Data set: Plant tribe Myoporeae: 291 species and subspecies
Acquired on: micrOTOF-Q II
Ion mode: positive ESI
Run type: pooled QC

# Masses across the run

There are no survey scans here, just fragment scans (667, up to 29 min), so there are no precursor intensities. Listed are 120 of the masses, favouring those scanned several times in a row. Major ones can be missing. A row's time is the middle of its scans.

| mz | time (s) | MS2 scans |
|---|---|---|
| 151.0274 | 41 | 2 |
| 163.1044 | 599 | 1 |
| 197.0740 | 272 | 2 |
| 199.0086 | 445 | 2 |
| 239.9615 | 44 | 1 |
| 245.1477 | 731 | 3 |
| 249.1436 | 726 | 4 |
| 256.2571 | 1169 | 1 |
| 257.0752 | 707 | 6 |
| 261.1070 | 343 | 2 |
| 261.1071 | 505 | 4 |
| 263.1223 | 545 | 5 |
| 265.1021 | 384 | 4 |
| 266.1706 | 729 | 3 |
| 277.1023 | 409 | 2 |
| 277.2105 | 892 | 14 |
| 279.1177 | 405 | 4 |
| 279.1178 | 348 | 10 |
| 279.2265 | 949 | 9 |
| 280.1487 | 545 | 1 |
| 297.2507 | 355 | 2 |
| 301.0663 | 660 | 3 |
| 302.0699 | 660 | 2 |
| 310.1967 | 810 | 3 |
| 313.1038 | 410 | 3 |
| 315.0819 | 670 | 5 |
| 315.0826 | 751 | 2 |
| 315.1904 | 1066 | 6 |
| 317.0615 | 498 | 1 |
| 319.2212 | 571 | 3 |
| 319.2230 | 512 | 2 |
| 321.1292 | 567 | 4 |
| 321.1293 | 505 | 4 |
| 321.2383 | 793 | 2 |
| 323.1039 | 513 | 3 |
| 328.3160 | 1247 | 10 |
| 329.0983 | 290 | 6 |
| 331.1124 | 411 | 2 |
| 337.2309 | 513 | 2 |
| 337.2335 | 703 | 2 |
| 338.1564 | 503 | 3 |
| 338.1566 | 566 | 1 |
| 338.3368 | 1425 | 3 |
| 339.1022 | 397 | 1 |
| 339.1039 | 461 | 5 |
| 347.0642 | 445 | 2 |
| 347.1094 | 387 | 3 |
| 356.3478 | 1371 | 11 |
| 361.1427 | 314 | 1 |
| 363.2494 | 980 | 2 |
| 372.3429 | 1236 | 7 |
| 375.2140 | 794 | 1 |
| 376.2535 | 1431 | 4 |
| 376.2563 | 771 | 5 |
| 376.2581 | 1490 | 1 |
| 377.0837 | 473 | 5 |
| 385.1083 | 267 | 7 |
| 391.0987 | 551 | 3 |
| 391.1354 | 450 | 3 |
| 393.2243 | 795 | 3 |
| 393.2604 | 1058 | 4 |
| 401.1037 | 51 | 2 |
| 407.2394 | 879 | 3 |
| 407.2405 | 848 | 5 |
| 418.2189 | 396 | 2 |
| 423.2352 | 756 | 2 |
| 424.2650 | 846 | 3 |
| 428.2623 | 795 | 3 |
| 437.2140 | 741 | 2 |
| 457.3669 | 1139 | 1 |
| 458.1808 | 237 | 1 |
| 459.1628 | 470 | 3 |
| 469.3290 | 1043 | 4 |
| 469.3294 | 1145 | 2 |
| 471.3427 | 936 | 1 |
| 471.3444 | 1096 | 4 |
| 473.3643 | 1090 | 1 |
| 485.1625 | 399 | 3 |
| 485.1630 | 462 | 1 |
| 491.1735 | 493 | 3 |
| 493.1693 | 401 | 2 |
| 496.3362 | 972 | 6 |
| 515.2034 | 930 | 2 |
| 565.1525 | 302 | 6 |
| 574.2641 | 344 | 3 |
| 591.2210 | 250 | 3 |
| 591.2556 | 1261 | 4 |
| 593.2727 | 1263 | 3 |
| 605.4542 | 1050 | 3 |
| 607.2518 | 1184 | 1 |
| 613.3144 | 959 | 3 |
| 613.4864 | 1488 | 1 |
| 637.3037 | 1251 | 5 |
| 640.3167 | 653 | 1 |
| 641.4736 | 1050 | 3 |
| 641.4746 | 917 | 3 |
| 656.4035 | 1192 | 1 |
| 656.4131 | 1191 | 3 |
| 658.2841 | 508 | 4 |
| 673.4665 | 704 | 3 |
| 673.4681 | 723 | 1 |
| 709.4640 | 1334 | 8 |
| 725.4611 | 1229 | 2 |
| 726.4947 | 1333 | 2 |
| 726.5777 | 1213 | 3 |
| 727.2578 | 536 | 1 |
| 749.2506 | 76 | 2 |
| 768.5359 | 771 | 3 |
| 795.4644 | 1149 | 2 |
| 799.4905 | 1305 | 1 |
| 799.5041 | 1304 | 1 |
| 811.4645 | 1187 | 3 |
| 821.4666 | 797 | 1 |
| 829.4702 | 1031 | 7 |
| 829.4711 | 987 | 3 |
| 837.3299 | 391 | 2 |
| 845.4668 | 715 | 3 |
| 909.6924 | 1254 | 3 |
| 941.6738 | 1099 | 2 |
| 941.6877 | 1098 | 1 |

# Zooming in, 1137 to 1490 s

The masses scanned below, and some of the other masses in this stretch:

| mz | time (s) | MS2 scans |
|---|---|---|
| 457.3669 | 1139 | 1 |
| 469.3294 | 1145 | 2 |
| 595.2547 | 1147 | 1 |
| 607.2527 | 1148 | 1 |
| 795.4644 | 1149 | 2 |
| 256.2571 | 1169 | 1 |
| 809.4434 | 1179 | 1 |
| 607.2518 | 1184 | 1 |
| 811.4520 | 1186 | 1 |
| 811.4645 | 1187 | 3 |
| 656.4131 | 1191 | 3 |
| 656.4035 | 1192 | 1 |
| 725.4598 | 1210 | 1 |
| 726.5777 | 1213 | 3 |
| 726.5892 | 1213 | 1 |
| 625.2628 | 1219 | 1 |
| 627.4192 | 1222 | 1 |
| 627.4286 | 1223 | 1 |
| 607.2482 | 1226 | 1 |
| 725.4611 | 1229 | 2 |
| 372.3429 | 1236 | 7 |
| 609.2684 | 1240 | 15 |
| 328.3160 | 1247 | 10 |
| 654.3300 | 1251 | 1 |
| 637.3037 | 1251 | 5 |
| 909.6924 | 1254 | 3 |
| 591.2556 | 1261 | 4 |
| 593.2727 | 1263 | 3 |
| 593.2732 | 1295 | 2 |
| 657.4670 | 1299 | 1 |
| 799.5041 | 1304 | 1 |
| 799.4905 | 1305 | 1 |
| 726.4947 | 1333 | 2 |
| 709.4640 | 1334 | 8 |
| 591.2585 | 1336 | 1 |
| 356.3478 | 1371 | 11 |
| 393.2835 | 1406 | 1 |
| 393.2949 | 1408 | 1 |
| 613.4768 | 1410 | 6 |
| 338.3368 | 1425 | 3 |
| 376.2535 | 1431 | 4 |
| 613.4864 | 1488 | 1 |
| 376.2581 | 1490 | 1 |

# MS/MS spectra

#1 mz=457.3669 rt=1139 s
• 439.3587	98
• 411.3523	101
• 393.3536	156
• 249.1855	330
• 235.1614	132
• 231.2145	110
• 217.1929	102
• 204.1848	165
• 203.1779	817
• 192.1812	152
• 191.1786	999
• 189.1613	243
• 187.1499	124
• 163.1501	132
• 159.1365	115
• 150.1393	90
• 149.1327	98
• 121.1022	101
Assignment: Tentatively Oleanolic acid, CC1(C)CCC2(C(=O)O)CCC3(C)C(=CCC4C5(C)CCC(O)C(C)(C)C5CCC43C)C2C1 or a related isomer (C30H48O3, [M+H]+). Class: Prenol lipids.
Chance of each structure for C30H48O3 [M+H]+: Oleanolic acid, CC1(C)CCC2(C(=O)O)CCC3(C)C(=CCC4C5(C)CCC(O)C(C)(C)C5CCC43C)C2C1 0.20; Ursolic acid, CC1CCC2(C(=O)O)CCC3(C)C(=CCC4C5(C)CCC(O)C(C)(C)C5CCC43C)C2C1C 0.12; Katonic acid, CC1(C(=O)O)CCC2(C)CCC3(C)C(=CCC4C5(C)CCC(O)C(C)(C)C5CCC43C)C2C1 0.07; Ursolic acid (Malol), CC1CC(C(=O)O)C2CCC3(C)C(=CCC4C5(C)CCC(O)C(C)(C)C5CCC43C)C2C1C 0.05; Oleanolic Acid (Caryophyllin), CC1(C)CC(C(=O)O)C2CCC3(C)C(=CCC4C5(C)CCC(O)C(C)(C)C5CCC43C)C2C1 0.05; none of these 0.51
Assigned peaks: 121.1022 C9H13+; 149.1327 C11H17+; 159.1365 C9H19O2+; 187.1499 C14H19+; 191.1786 C14H23+; 203.1779 C15H23+; 217.1929 C16H25+; 249.1855 C16H25O2+; 393.3536 C29H45+; 439.3587 C30H47O2+

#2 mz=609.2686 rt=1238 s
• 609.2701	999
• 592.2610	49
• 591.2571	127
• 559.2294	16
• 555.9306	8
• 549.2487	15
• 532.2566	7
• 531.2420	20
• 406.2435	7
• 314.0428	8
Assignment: Ion formula probably C32H42NaO10+. This scan alone may not settle the call.
Assigned peaks: 531.2420 C32H35O7+; 591.2571 C32H40NaO9+; 609.2701 C32H42NaO10+ precursor

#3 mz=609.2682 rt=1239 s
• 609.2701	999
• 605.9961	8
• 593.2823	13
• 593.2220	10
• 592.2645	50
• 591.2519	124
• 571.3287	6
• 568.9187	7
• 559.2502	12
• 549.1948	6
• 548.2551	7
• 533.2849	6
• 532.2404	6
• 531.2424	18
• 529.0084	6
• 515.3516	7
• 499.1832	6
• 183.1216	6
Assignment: Ion formula probably C32H42NaO10+. This scan alone may not settle the call.
Assigned peaks: 531.2424 C32H35O7+; 591.2519 C32H40NaO9+; 609.2701 C32H42NaO10+ precursor

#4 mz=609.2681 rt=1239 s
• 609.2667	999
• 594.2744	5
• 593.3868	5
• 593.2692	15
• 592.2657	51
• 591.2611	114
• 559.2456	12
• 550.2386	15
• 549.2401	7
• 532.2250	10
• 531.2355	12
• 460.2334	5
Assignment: Ion formula probably C32H42NaO10+. This scan alone may not settle the call.
Assigned peaks: 549.2401 C30H38NaO8+; 559.2456 C28H40NaO10+; 591.2611 C32H40NaO9+; 609.2667 C32H42NaO10+ precursor

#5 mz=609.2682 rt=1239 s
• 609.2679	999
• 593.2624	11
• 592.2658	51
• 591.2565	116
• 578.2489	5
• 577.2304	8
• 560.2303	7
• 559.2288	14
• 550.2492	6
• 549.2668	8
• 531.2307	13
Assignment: Ion formula probably C32H42NaO10+. This scan alone may not settle the call.
Assigned peaks: 531.2307 C30H36NaO7+; 591.2565 C32H40NaO9+; 609.2679 C32H42NaO10+ precursor

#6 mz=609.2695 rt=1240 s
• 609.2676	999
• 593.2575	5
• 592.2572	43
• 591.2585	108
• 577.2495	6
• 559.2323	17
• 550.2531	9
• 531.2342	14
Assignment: Ion formula probably C32H42NaO10+. This scan alone may not settle the call.
Assigned peaks: 591.2585 C32H40NaO9+; 609.2676 C32H42NaO10+ precursor

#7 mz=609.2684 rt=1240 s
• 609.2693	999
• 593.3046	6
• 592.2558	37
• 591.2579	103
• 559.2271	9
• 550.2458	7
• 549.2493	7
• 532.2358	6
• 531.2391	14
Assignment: Ion formula probably C32H42NaO10+. This scan alone may not settle the call.
Assigned peaks: 591.2579 C32H40NaO9+; 609.2693 C32H42NaO10+ precursor

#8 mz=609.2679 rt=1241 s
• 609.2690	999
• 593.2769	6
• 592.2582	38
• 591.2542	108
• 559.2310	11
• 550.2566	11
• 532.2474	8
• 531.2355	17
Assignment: Ion formula probably C32H42NaO10+. This scan alone may not settle the call.
Assigned peaks: 591.2542 C32H40NaO9+; 609.2690 C32H42NaO10+ precursor

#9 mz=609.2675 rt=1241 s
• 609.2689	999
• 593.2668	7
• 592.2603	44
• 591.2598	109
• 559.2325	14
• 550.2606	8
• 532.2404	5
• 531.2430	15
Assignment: Ion formula probably C32H42NaO10+. This scan alone may not settle the call.
Assigned peaks: 531.2430 C32H35O7+; 591.2598 C32H40NaO9+; 609.2689 C32H42NaO10+ precursor

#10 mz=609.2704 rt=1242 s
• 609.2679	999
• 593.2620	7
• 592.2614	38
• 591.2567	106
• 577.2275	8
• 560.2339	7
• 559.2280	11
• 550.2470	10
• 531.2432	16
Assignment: Ion formula probably C32H42NaO10+. This scan alone may not settle the call.
Assigned peaks: 531.2432 C32H35O7+; 591.2567 C32H40NaO9+; 609.2679 C32H42NaO10+ precursor

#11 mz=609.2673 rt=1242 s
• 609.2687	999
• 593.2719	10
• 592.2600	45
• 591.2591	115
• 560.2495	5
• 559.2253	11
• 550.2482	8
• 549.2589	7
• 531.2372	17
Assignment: Ion formula probably C32H42NaO10+. This scan alone may not settle the call.
Assigned peaks: 591.2591 C32H40NaO9+; 609.2687 C32H42NaO10+ precursor

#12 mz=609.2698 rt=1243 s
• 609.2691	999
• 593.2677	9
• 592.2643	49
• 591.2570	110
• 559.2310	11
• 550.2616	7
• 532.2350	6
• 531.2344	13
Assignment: Ion formula probably C32H42NaO10+. This scan alone may not settle the call.
Assigned peaks: 591.2570 C32H40NaO9+; 609.2691 C32H42NaO10+ precursor

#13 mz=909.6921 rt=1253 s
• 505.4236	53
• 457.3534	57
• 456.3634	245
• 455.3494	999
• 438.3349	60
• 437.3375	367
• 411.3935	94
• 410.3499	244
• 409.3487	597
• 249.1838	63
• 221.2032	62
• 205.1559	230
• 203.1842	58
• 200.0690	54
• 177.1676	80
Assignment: Composition C60H93O6+; not identified further. This scan alone may not settle the call.
Assigned peaks: 249.1838 C16H25O2+; 409.3487 C29H45O+; 411.3935 C30H51+; 437.3375 C30H45O2+; 455.3494 C30H47O3+; 505.4236 C32H57O4+

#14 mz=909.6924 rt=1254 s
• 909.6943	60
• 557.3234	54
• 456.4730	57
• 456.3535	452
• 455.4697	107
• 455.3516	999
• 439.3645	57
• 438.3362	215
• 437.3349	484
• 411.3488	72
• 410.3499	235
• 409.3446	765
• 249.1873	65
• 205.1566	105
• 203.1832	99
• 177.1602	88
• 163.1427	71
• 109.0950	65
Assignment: Composition C60H93O6+; not identified further. This scan alone may not settle the call.
Assigned peaks: 205.1566 C14H21O+; 249.1873 C16H25O2+; 409.3446 C29H45O+; 455.3516 C30H47O3+; 557.3234 C36H45O5+; 909.6943 C60H93O6+ precursor

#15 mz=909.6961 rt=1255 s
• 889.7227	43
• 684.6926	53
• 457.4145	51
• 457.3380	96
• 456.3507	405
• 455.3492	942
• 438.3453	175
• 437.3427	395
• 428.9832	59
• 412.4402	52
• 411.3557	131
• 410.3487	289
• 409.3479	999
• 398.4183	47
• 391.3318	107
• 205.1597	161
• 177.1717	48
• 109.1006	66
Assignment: Composition C60H93O6+; not identified further. This scan alone may not settle the call.
Assigned peaks: 109.1006 C8H13+; 205.1597 C14H21O+; 391.3318 C29H43+; 409.3479 C29H45O+; 437.3427 C30H45O2+; 455.3492 C30H47O3+

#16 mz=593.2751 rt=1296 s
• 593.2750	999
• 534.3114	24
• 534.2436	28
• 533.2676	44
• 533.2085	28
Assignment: Ion formula probably C32H42NaO9+. This scan alone may not settle the call.

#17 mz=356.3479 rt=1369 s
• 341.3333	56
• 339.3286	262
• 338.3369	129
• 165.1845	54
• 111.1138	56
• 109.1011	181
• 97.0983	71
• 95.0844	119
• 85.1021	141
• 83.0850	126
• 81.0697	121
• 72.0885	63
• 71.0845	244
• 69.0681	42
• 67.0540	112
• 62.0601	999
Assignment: Tentatively Arachidoyl Ethanolamide, CCCCCCCCCCCCCCCCCCCC(=O)NCCO or a related isomer (C22H45NO2, [M+H]+). This scan alone may not settle the call.
Assigned peaks: 62.0601 C2H8NO+; 67.0540 C5H7+; 69.0681 C5H9+; 71.0845 C5H11+; 81.0697 C6H9+; 83.0850 C6H11+; 85.1021 C6H13+; 95.0844 C7H11+; 109.1011 C8H13+; 339.3286 C22H43O2+

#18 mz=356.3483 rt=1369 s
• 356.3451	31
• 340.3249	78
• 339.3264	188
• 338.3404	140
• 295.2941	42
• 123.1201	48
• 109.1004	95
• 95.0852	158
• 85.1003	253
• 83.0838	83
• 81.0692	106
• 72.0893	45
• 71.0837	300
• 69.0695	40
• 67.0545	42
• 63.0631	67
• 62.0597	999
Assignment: Tentatively Arachidoyl Ethanolamide, CCCCCCCCCCCCCCCCCCCC(=O)NCCO or a related isomer (C22H45NO2, [M+H]+). This scan alone may not settle the call.
Assigned peaks: 62.0597 C2H8NO+; 67.0545 C5H7+; 71.0837 C5H11+; 81.0692 C6H9+; 83.0838 C6H11+; 85.1003 C6H13+; 95.0852 C7H11+; 109.1004 C8H13+; 338.3404 C22H44NO+; 339.3264 C22H43O2+

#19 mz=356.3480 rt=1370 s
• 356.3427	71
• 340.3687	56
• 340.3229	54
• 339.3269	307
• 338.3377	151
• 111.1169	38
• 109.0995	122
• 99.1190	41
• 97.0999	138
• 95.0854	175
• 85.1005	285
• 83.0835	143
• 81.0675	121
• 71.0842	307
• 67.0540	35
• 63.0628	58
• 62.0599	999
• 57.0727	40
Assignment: Tentatively Arachidoyl Ethanolamide, CCCCCCCCCCCCCCCCCCCC(=O)NCCO or a related isomer (C22H45NO2, [M+H]+). This scan alone may not settle the call.
Assigned peaks: 62.0599 C2H8NO+; 71.0842 C5H11+; 85.1005 C6H13+; 95.0854 C7H11+; 97.0999 C7H13+; 109.0995 C8H13+; 338.3377 C22H44NO+; 339.3269 C22H43O2+; 340.3229 C21H42NO2+

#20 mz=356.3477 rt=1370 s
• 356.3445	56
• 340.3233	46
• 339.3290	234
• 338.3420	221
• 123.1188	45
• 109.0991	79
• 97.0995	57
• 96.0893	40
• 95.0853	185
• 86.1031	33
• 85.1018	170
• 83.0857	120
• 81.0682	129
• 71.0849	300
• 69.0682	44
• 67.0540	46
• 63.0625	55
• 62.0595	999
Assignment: Tentatively Arachidoyl Ethanolamide, CCCCCCCCCCCCCCCCCCCC(=O)NCCO or a related isomer (C22H45NO2, [M+H]+). This scan alone may not settle the call.
Assigned peaks: 62.0595 C2H8NO+; 67.0540 C5H7+; 69.0682 C5H9+; 71.0849 C5H11+; 81.0682 C6H9+; 83.0857 C6H11+; 85.1018 C6H13+; 95.0853 C7H11+; 97.0995 C7H13+; 338.3420 C22H44NO+; 339.3290 C22H43O2+; 340.3233 C21H42NO2+

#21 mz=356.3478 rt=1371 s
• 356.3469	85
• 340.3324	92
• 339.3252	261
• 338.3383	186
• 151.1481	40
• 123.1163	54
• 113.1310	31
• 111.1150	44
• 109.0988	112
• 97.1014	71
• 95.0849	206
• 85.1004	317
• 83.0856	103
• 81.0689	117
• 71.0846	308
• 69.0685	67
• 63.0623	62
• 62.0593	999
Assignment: Tentatively Arachidoyl Ethanolamide, CCCCCCCCCCCCCCCCCCCC(=O)NCCO or a related isomer (C22H45NO2, [M+H]+). This scan alone may not settle the call.
Assigned peaks: 62.0593 C2H8NO+; 69.0685 C5H9+; 71.0846 C5H11+; 81.0689 C6H9+; 83.0856 C6H11+; 85.1004 C6H13+; 95.0849 C7H11+; 97.1014 C7H13+; 111.1150 C8H15+; 123.1163 C9H15+; 151.1481 C11H19+; 338.3383 C22H44NO+; 339.3252 C22H43O2+

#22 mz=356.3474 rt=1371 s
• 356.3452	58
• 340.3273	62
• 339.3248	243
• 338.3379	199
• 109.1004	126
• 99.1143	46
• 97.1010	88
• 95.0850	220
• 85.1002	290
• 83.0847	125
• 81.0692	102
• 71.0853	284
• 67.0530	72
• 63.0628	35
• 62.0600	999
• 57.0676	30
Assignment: Tentatively Arachidoyl Ethanolamide, CCCCCCCCCCCCCCCCCCCC(=O)NCCO or a related isomer (C22H45NO2, [M+H]+). This scan alone may not settle the call.
Assigned peaks: 62.0600 C2H8NO+; 67.0530 C5H7+; 71.0853 C5H11+; 81.0692 C6H9+; 83.0847 C6H11+; 85.1002 C6H13+; 95.0850 C7H11+; 97.1010 C7H13+; 109.1004 C8H13+; 338.3379 C22H44NO+; 339.3248 C22H43O2+

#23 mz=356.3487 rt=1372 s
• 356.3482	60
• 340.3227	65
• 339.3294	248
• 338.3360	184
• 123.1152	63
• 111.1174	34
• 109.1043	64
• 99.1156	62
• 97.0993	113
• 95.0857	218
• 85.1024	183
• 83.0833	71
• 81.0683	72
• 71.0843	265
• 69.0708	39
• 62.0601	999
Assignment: Tentatively Arachidoyl Ethanolamide, CCCCCCCCCCCCCCCCCCCC(=O)NCCO or a related isomer (C22H45NO2, [M+H]+). This scan alone may not settle the call.
Assigned peaks: 62.0601 C2H8NO+; 71.0843 C5H11+; 81.0683 C6H9+; 85.1024 C6H13+; 95.0857 C7H11+; 97.0993 C7H13+; 99.1156 C7H15+; 123.1152 C9H15+; 339.3294 C22H43O2+; 340.3227 C21H42NO2+; 356.3482 C22H46NO2+ precursor

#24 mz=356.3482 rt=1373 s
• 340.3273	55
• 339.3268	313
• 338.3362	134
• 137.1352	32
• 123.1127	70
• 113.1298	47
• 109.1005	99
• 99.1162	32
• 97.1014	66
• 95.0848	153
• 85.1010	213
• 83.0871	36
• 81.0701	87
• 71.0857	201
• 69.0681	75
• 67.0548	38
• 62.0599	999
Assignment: Tentatively Arachidoyl Ethanolamide, CCCCCCCCCCCCCCCCCCCC(=O)NCCO or a related isomer (C22H45NO2, [M+H]+). This scan alone may not settle the call.
Assigned peaks: 62.0599 C2H8NO+; 69.0681 C5H9+; 71.0857 C5H11+; 81.0701 C6H9+; 85.1010 C6H13+; 95.0848 C7H11+; 97.1014 C7H13+; 109.1005 C8H13+; 339.3268 C22H43O2+

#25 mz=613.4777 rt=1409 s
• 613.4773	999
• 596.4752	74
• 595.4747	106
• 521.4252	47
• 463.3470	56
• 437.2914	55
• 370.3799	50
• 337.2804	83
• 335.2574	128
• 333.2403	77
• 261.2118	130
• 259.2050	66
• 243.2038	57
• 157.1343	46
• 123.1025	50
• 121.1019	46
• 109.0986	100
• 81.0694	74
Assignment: Ion formula probably C39H65O5+.

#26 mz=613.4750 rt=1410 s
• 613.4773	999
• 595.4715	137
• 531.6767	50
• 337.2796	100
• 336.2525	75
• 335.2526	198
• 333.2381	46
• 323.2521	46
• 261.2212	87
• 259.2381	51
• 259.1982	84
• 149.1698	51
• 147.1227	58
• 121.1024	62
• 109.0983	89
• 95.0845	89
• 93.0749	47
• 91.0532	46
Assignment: Composition C39H65O5+; not identified further. This scan alone may not settle the call.

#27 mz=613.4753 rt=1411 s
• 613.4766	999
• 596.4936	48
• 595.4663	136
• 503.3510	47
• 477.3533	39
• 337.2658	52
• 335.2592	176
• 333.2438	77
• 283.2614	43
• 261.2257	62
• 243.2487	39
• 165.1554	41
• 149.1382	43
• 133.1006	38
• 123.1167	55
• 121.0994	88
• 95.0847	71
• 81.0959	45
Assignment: Ion formula probably C39H65O5+.
Assigned peaks: 95.0847 C7H11+; 121.0994 C9H13+; 123.1167 C9H15+; 133.1006 C10H13+; 283.2614 C18H35O2+; 333.2438 C21H33O3+; 335.2592 C21H35O3+; 477.3533 C29H49O5+; 595.4663 C39H63O4+; 613.4766 C39H65O5+ precursor

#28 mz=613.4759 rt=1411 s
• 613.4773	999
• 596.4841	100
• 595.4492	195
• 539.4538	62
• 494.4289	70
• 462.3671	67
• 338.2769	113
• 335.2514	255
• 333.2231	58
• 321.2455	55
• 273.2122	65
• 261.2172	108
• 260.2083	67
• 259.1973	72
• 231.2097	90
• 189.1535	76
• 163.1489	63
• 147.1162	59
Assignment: Ion formula probably C39H65O5+. This scan alone may not settle the call.

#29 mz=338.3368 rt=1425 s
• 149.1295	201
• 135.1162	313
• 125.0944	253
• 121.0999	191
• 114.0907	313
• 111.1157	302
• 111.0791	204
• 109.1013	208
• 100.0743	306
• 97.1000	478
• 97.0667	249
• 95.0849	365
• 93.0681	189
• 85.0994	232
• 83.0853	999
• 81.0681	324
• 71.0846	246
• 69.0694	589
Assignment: Ion formula probably C22H44NO+.
Assigned peaks: 69.0694 C5H9+; 71.0846 C5H11+; 81.0681 C6H9+; 83.0853 C6H11+; 85.0994 C6H13+; 93.0681 C7H9+; 95.0849 C7H11+; 97.1000 C7H13+; 100.0743 C5H10NO+; 109.1013 C8H13+; 111.0791 C7H11O+; 111.1157 C8H15+; 114.0907 C6H12NO+; 121.0999 C9H13+; 125.0944 C8H13O+; 135.1162 C10H15+

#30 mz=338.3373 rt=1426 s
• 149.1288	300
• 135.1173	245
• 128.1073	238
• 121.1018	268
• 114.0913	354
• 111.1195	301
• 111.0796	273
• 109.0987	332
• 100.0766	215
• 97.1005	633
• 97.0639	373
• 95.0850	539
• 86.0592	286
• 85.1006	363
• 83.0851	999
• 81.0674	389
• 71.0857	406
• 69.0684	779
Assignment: Ion formula probably C22H44NO+.
Assigned peaks: 69.0684 C5H9+; 71.0857 C5H11+; 83.0851 C6H11+; 85.1006 C6H13+; 86.0592 C4H8NO+; 95.0850 C7H11+; 97.0639 C6H9O+; 97.1005 C7H13+; 100.0766 C5H10NO+; 111.0796 C7H11O+; 114.0913 C6H12NO+; 121.1018 C9H13+; 128.1073 C7H14NO+; 135.1173 C10H15+

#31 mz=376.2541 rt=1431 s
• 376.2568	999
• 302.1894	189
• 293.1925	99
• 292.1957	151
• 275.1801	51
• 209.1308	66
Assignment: [M+H]+ of C21H33N3O3; best candidate, uncertain: CC(C)(C)C(=O)Nc1cc(NC(=O)C(C)(C)C)cc(NC(=O)C(C)(C)C)c1. This scan alone may not settle the call.
Chance of each structure for C21H33N3O3 [M+H]+: CC(C)(C)C(=O)Nc1cc(NC(=O)C(C)(C)C)cc(NC(=O)C(C)(C)C)c1 0.57; none of these 0.43
Assigned peaks: 302.1894 C17H24N3O2+; 376.2568 C21H34N3O3+ precursor

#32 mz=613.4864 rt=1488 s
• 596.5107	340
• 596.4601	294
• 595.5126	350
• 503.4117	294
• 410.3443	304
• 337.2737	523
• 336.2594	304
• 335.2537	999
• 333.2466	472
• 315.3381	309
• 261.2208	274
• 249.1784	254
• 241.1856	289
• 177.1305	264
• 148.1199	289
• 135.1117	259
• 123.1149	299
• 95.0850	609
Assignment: Ion formula probably C39H65O5+.

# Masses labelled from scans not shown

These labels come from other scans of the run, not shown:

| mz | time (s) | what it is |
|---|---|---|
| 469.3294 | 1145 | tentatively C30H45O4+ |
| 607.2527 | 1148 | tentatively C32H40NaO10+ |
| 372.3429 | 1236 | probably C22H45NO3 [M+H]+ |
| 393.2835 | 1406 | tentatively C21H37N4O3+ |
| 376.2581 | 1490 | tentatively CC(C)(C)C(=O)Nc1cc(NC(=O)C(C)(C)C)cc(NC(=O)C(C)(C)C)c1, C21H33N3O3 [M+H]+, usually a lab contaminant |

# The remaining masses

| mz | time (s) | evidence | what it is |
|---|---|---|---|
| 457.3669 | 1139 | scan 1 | tentatively Oleanolic acid or an isomer, C30H48O3 [M+H]+ |
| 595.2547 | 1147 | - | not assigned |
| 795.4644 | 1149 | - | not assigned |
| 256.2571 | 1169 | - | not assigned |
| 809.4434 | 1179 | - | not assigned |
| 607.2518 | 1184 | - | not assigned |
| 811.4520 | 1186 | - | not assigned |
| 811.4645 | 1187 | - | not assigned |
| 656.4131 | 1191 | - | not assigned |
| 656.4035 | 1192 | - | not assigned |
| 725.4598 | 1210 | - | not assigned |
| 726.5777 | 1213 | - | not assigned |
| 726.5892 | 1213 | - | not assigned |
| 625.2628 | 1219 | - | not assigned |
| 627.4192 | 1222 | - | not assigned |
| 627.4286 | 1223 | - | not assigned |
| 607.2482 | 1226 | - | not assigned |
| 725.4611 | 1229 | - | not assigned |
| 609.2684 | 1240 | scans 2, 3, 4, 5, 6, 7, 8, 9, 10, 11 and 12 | tentatively C32H42NaO10+ |
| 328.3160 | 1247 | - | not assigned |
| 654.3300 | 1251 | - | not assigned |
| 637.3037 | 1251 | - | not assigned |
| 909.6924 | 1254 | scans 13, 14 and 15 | probably C60H93O6+ |
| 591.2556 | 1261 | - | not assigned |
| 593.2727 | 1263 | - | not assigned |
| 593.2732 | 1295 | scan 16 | tentatively C32H42NaO9+ |
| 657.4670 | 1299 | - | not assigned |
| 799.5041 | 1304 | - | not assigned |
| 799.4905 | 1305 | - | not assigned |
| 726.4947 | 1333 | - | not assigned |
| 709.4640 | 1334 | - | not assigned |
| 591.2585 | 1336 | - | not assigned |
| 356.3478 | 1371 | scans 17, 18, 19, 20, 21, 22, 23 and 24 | tentatively Arachidoyl Ethanolamide or an isomer, C22H45NO2 [M+H]+ |
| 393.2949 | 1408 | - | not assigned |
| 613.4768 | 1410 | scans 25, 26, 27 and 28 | tentatively C39H65O5+ |
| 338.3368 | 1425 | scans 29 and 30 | tentatively C22H44NO+ |
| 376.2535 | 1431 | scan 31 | tentatively CC(C)(C)C(=O)Nc1cc(NC(=O)C(C)(C)C)cc(NC(=O)C(C)(C)C)c1, C21H33N3O3 [M+H]+, usually a lab contaminant |
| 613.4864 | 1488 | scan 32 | tentatively C39H65O5+ |